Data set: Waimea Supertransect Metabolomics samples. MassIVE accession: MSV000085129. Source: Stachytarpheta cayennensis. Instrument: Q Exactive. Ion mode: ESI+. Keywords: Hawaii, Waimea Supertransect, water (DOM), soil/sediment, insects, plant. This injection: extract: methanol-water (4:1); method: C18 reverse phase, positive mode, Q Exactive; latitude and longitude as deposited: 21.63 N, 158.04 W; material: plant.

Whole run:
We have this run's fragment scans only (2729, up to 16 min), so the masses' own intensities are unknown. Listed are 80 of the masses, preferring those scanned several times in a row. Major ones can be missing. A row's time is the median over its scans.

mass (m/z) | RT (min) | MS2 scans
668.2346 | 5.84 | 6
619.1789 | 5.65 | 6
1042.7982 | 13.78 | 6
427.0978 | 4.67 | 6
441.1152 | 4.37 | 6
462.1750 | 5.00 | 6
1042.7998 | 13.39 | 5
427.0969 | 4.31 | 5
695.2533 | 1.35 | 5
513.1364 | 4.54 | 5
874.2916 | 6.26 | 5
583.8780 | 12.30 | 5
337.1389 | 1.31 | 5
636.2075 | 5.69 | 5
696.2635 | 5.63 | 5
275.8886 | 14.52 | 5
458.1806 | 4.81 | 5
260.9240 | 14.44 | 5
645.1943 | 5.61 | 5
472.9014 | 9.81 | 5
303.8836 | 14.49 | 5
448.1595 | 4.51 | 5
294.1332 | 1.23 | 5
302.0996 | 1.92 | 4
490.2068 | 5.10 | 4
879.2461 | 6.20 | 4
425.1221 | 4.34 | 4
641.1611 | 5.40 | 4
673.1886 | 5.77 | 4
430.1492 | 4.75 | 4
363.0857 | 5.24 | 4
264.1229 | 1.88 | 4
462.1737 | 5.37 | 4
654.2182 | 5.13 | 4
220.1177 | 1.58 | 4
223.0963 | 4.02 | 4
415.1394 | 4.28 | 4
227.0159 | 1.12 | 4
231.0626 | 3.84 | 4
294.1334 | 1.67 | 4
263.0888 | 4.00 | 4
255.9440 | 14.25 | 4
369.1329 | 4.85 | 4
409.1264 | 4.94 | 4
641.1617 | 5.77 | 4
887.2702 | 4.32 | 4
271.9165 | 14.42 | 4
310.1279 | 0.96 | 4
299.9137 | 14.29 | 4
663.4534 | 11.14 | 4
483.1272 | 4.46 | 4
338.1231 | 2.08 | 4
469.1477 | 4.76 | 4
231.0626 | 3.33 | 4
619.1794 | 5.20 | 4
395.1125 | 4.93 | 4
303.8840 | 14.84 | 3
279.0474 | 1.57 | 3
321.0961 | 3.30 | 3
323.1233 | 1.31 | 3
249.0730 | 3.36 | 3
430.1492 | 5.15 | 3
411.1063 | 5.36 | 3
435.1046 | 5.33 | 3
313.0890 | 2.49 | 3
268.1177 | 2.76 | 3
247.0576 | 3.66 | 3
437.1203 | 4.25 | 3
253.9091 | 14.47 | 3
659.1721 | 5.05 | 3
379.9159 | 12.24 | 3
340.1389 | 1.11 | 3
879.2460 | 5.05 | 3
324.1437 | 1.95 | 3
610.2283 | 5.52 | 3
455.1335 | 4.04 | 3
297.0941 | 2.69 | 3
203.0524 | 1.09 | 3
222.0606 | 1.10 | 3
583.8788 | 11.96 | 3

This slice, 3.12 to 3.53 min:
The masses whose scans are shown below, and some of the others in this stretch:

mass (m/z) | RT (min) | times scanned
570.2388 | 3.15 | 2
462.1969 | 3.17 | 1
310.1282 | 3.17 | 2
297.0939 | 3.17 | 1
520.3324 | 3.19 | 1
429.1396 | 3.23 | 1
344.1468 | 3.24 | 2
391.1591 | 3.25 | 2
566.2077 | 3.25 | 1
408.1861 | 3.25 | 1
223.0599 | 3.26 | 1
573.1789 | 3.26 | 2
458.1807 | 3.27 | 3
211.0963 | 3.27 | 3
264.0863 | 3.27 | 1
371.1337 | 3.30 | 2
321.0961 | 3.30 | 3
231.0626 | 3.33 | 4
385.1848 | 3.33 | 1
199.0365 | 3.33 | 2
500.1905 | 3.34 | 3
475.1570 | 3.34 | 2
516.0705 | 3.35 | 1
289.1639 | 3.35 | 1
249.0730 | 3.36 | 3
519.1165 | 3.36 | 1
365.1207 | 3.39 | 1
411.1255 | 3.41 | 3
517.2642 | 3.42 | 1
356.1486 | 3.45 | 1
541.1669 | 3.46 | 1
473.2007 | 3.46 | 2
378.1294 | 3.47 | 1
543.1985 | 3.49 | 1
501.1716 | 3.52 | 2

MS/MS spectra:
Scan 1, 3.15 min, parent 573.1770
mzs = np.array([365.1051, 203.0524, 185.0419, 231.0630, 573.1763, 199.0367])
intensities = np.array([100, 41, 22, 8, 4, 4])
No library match. Tentative formulas, best first: C23H34NaO15+, score 0.42.

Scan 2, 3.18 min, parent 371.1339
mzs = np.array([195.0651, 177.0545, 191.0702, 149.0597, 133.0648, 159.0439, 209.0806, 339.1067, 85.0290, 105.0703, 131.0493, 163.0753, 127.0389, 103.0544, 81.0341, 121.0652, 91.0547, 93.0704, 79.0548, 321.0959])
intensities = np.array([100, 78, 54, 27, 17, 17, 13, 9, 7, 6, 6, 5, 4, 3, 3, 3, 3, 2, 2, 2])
Level 3: related to the [M+H]+ ion of Dehydrologanin, COC(=O)C1=COC(OC2OC(CO)C(O)C(O)C2O)C2C(C)C(=O)CC12, with -H2O (-18.0106 Da). That gives C17H23O9+. Treat the relationship as a lead only.
Peak formulas, by exact mass:
91.0547 = C7H7+
103.0544 = C8H7+
121.0652 = C8H9O+
131.0493 = C9H7O+
133.0648 = C9H9O+
149.0597 = C9H9O2+
159.0439 = C10H7O2+
163.0753 = C10H11O2+
177.0545 = C10H9O3+
191.0702 = C11H11O3+
195.0651 = C10H11O4+
209.0806 = C11H13O4+

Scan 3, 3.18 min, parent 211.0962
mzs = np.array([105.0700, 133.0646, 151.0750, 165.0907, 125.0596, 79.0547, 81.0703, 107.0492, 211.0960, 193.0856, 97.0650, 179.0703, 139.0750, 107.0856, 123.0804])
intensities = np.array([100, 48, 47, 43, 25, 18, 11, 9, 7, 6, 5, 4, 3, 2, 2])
The ion is C11H15O4+. (p = 1.00).
Ranked candidates for C11H14O4 [M+H]+:
COC(=O)C1CC=CC2(C)COC(=O)C12, p=0.04
COC(=O)C1CC=CC2C(C)OC(=O)C12, p=0.03
COC(=O)C1COC(=O)C2=C(C)CCC21 (in silico), p=0.03
something else, p=0.90
Peak formulas, by exact mass:
79.0547 = C6H7+
81.0703 = C6H9+
97.0650 = C6H9O+
105.0700 = C8H9+
107.0492 = C7H7O+
125.0596 = C7H9O2+ (C4H6O2 lost)
133.0646 = C9H9O+ (C2H6O3 lost)
151.0750 = C9H11O2+ (C2H4O2 lost)
165.0907 = C10H13O2+ (CH2O2 lost)
179.0703 = C10H11O3+ (CH4O lost)
193.0856 = C11H13O3+ (H2O lost)
211.0960 = C11H15O4+ (precursor)

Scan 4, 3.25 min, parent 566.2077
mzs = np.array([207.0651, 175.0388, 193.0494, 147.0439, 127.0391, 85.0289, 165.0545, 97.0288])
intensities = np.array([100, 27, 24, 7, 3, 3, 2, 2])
Ion C23H36NO15+, likely [M+NH4]+ of C23H32O15; structure open. (p = 0.95). Class: Cinnamic acids and derivatives.
Peak formulas, by exact mass:
147.0439 = C9H7O2+
175.0388 = C10H7O3+
193.0494 = C10H9O4+
207.0651 = C11H11O4+

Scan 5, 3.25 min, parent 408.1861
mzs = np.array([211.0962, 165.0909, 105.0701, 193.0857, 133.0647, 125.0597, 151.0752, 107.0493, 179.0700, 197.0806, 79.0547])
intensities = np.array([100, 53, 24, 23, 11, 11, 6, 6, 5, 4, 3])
Ion C17H30NO10+, likely [M+NH4]+ of C17H26O10; structure open. (p = 1.00).
Ranked candidates for C17H26O10 [M+NH4]+:
Mussaenoside, COC(=O)C1=COC(OC2OC(CO)C(O)C(O)C2O)C2C1CCC2(C)O, p=0.13
COC(=O)C1COC(OC2OC(CO)C(O)C(O)C2O)C2C(CO)=CCC12, p=0.09
something else, p=0.78
Peak formulas, by exact mass:
105.0701 = C8H9+
107.0493 = C7H7O+
125.0597 = C7H9O2+
133.0647 = C9H9O+
151.0752 = C9H11O2+
165.0909 = C10H13O2+
179.0700 = C10H11O3+
193.0857 = C11H13O3+
211.0962 = C11H15O4+

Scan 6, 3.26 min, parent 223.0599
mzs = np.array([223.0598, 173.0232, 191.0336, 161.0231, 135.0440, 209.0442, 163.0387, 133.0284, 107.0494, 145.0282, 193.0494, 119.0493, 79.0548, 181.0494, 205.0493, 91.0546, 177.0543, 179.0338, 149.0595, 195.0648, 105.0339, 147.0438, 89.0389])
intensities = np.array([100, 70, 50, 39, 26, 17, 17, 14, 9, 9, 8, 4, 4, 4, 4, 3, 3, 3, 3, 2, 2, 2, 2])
The ion is C11H11O5+. (p = 1.00).
Peak formulas, by exact mass:
79.0548 = C6H7+
91.0546 = C7H7+
107.0494 = C7H7O+
119.0493 = C8H7O+
133.0284 = C8H5O2+ (C3H6O3 lost)
135.0440 = C8H7O2+ (C3H4O3 lost)
145.0282 = C9H5O2+ (C2H6O3 lost)
161.0231 = C9H5O3+ (C2H6O2 lost)
163.0387 = C9H7O3+ (C2H4O2 lost)
177.0543 = C10H9O3+ (CH2O2 lost)
181.0494 = C9H9O4+ (C2H2O lost)
191.0336 = C10H7O4+ (CH4O lost)
193.0494 = C10H9O4+ (CH2O lost)
205.0493 = C11H9O4+ (H2O lost)
209.0442 = C10H9O5+ (CH2 lost)
223.0598 = C11H11O5+ (precursor)

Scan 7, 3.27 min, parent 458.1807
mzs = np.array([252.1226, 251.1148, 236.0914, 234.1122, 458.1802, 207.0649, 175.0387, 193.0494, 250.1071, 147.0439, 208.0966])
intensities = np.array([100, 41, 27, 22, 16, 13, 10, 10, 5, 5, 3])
Ion formula probably C24H28NO8+. A better scan would help confirm this. (p = 0.79).
Peak formulas, by exact mass:
147.0439 = C9H7O2+
175.0387 = C10H7O3+
193.0494 = C10H9O4+
207.0649 = C11H11O4+
234.1122 = C13H16NO3+
236.0914 = C12H14NO4+
250.1071 = C13H16NO4+
251.1148 = C13H17NO4+•
252.1226 = C13H18NO4+
458.1802 = C24H28NO8+ (precursor)

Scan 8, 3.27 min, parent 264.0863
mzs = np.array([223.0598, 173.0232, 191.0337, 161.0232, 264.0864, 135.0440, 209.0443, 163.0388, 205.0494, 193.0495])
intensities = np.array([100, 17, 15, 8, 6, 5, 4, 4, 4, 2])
The ion is C13H14NO5+. Another ion of the same compound would help confirm this. (p = 0.98).
Peak formulas, by exact mass:
135.0440 = C8H7O2+
161.0232 = C9H5O3+
191.0337 = C10H7O4+ (C3H7NO lost)
209.0443 = C10H9O5+ (C3H5N lost)
223.0598 = C11H11O5+ (C2H3N lost)
264.0864 = C13H14NO5+ (precursor)

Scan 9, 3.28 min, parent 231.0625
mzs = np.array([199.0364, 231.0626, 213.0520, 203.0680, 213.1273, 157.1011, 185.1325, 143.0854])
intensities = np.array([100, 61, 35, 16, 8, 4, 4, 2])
Ion formula probably C11H12NaO4+. (p = 0.67).
Peak formulas, by exact mass:
199.0364 = C10H8NaO3+ (CH4O lost)
203.0680 = C10H12NaO3+ (CO lost)
213.0520 = C11H10NaO3+ (H2O lost)
231.0626 = C11H12NaO4+ (precursor)

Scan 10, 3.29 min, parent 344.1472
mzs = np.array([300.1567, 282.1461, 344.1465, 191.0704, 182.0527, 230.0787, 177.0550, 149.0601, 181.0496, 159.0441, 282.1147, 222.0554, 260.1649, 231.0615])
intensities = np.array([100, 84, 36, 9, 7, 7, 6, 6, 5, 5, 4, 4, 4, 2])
Ion C17H23NNaO5+, likely [M+Na]+ of C17H23NO5; structure open. (p = 0.76).
Peak formulas, by exact mass:
149.0601 = C9H9O2+
159.0441 = C10H7O2+
177.0550 = C10H9O3+
181.0496 = C9H9O4+
191.0704 = C11H11O3+
230.0787 = C11H13NNaO3+
282.1461 = C16H21NNaO2+ (CH2O3 lost)
300.1567 = C16H23NNaO3+ (CO2 lost)
344.1465 = C17H23NNaO5+ (precursor)

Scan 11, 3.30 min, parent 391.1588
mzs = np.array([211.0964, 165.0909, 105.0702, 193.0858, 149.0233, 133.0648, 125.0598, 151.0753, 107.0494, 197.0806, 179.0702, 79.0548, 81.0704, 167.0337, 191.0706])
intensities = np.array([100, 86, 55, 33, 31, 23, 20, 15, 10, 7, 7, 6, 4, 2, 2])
Comes out with scan 5, and together they fit one molecule, C17H26O10, as [M+NH4]+ there and [M+H]+ here. So this ion is probably C17H27O10+.
Ranked candidates for C17H26O10 [M+H]+:
Mussaenoside, COC(=O)C1=COC(OC2OC(CO)C(O)C(O)C2O)C2C1CCC2(C)O, p=0.17
COC(=O)C1COC(OC2OC(CO)C(O)C(O)C2O)C2C(CO)=CCC12, p=0.08
COC(=O)C1COC(=O)C2C(C)CC(OC3OC(CO)C(O)C(O)C3O)C12, p=0.05
COC(=O)C1=COC(OCC2OC(O)C(O)C(O)C2O)C2C1CCC2(C)O, p=0.05
something else, p=0.65
Peak formulas, by exact mass:
79.0548 = C6H7+
81.0704 = C6H9+
105.0702 = C8H9+
107.0494 = C7H7O+
125.0598 = C7H9O2+
133.0648 = C9H9O+
149.0233 = C8H5O3+
151.0753 = C9H11O2+
165.0909 = C10H13O2+
179.0702 = C10H11O3+
193.0858 = C11H13O3+
197.0806 = C10H13O4+
211.0964 = C11H15O4+

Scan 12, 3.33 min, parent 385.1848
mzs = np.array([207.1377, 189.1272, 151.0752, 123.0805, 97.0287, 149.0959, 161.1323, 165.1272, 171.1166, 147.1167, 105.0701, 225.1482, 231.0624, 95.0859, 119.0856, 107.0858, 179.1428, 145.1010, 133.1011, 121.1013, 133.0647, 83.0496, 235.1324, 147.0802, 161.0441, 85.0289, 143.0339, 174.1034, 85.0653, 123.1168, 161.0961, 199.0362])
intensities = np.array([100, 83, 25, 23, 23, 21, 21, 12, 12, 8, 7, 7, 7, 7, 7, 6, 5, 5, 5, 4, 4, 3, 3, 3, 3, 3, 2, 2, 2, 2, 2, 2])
Ion C19H29O8+, likely [M+H]+ of C19H28O8; structure open. (p = 0.75).
Peak formulas, by exact mass:
95.0859 = C7H11+
97.0287 = C5H5O2+
105.0701 = C8H9+
107.0858 = C8H11+
119.0856 = C9H11+
121.1013 = C9H13+
123.0805 = C8H11O+
133.0647 = C9H9O+
133.1011 = C10H13+
145.1010 = C11H13+
147.1167 = C11H15+
149.0959 = C10H13O+
151.0752 = C9H11O2+
161.1323 = C12H17+
165.1272 = C11H17O+
171.1166 = C13H15+
179.1428 = C12H19O+
189.1272 = C13H17O+
207.1377 = C13H19O2+
225.1482 = C13H21O3+

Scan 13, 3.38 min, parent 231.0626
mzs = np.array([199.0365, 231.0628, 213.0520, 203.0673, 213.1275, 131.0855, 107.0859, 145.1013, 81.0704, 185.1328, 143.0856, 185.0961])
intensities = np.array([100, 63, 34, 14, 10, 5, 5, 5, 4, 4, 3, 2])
Ion formula probably C11H12NaO4+. (p = 0.67).
Peak formulas, by exact mass:
107.0859 = C8H11+
199.0365 = C10H8NaO3+ (CH4O lost)
203.0673 = C10H12NaO3+ (CO lost)
213.0520 = C11H10NaO3+ (H2O lost)
231.0628 = C11H12NaO4+ (precursor)

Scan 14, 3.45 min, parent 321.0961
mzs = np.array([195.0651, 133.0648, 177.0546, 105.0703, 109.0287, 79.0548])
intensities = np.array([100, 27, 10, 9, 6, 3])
The ion is C16H17O7+. (p = 0.99).
Peak formulas, by exact mass:
105.0703 = C8H9+
109.0287 = C6H5O2+
133.0648 = C9H9O+
177.0546 = C10H9O3+
195.0651 = C10H11O4+

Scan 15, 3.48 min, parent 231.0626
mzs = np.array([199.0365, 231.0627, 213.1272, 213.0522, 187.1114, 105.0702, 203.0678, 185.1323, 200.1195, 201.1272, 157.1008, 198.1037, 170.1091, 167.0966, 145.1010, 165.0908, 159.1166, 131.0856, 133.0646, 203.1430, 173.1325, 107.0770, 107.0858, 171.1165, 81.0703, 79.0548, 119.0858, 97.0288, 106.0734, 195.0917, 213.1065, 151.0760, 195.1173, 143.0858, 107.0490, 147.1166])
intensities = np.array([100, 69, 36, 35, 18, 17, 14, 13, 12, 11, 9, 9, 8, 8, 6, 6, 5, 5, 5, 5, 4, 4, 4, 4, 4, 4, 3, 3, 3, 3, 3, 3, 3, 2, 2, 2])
Ion C11H12NaO4+, likely [M+Na]+ of C11H12O4; structure open. (p = 0.82).
Peak formulas, by exact mass:
105.0702 = C8H9+
107.0858 = C8H11+
133.0646 = C9H9O+ (C2H3NaO3 lost)
199.0365 = C10H8NaO3+ (CH4O lost)
203.0678 = C10H12NaO3+ (CO lost)
213.0522 = C11H10NaO3+ (H2O lost)
231.0627 = C11H12NaO4+ (precursor)

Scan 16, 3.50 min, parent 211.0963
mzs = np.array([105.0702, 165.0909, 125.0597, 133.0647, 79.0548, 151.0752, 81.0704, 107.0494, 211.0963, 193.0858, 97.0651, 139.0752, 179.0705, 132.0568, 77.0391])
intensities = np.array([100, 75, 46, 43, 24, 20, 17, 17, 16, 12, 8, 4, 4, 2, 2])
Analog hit: 1-acetyl-2,4-dimethoxybenzene | COc1ccc(C(C)=O)c(OC)c1 | [M+H]+ | delta +30.0106 | +CH2O. Likely C11H14O4, observed as [M+H]+. Treat the relationship as a lead only.
Peak formulas, by exact mass:
79.0548 = C6H7+
105.0702 = C8H9+
107.0494 = C7H7O+
125.0597 = C7H9O2+ (C4H6O2 lost)
133.0647 = C9H9O+ (C2H6O3 lost)
139.0752 = C8H11O2+ (C3H4O2 lost)
151.0752 = C9H11O2+ (C2H4O2 lost)
165.0909 = C10H13O2+ (CH2O2 lost)
193.0858 = C11H13O3+ (H2O lost)
211.0963 = C11H15O4+ (precursor)

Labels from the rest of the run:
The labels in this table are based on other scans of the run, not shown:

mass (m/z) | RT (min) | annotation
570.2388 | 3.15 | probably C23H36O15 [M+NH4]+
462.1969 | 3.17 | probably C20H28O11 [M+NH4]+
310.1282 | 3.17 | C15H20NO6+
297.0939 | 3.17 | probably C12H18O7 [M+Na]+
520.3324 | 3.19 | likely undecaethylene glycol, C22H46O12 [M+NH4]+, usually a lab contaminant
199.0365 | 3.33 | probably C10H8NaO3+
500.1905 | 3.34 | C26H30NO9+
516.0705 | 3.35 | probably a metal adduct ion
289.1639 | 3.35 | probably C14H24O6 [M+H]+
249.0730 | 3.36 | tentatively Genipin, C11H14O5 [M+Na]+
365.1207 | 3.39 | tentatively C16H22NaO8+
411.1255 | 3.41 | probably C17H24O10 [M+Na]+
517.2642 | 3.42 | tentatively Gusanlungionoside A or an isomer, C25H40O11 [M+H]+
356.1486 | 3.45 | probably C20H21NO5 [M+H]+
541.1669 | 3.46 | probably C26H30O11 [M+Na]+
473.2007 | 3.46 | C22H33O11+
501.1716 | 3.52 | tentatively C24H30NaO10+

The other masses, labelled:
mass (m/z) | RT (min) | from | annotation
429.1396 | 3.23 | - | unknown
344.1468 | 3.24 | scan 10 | probably C17H23NO5 [M+Na]+
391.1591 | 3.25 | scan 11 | probably C17H26O10 [M+H]+
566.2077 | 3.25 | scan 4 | probably C23H32O15 [M+NH4]+
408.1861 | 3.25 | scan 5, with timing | probably [M+NH4]+ of the molecule that gives 391.1591 (C17H26O10)
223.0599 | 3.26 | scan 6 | C11H11O5+
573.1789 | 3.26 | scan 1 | unknown
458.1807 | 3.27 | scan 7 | tentatively C24H28NO8+
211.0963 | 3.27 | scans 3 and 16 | probably C11H14O4 [M+H]+
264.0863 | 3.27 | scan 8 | probably C13H14NO5+
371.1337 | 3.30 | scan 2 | C17H23O9+
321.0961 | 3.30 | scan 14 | C16H17O7+
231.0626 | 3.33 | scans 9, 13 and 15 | probably C11H12O4 [M+Na]+
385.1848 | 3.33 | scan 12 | probably C19H28O8 [M+H]+
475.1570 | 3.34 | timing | probably [2M+Na]+ of the molecule that gives 249.0730 (tentatively Genipin)
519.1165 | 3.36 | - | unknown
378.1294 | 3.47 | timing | probably [M+Na]+ of the molecule that gives 356.1486 (C20H21NO5)
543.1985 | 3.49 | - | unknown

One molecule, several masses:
- At 3.25 min, 2 masses probably come from one molecule, C17H26O10: 391.1591 [M+H]+ and 408.1861 [M+NH4]+.
- At 3.36 min, 2 masses probably come from one molecule, tentatively Genipin (C11H14O5): 249.0730 [M+Na]+ and 475.1570 [2M+Na]+.
- At 3.45 min, 2 masses probably come from one molecule, C20H21NO5: 356.1486 [M+H]+ and 378.1294 [M+Na]+.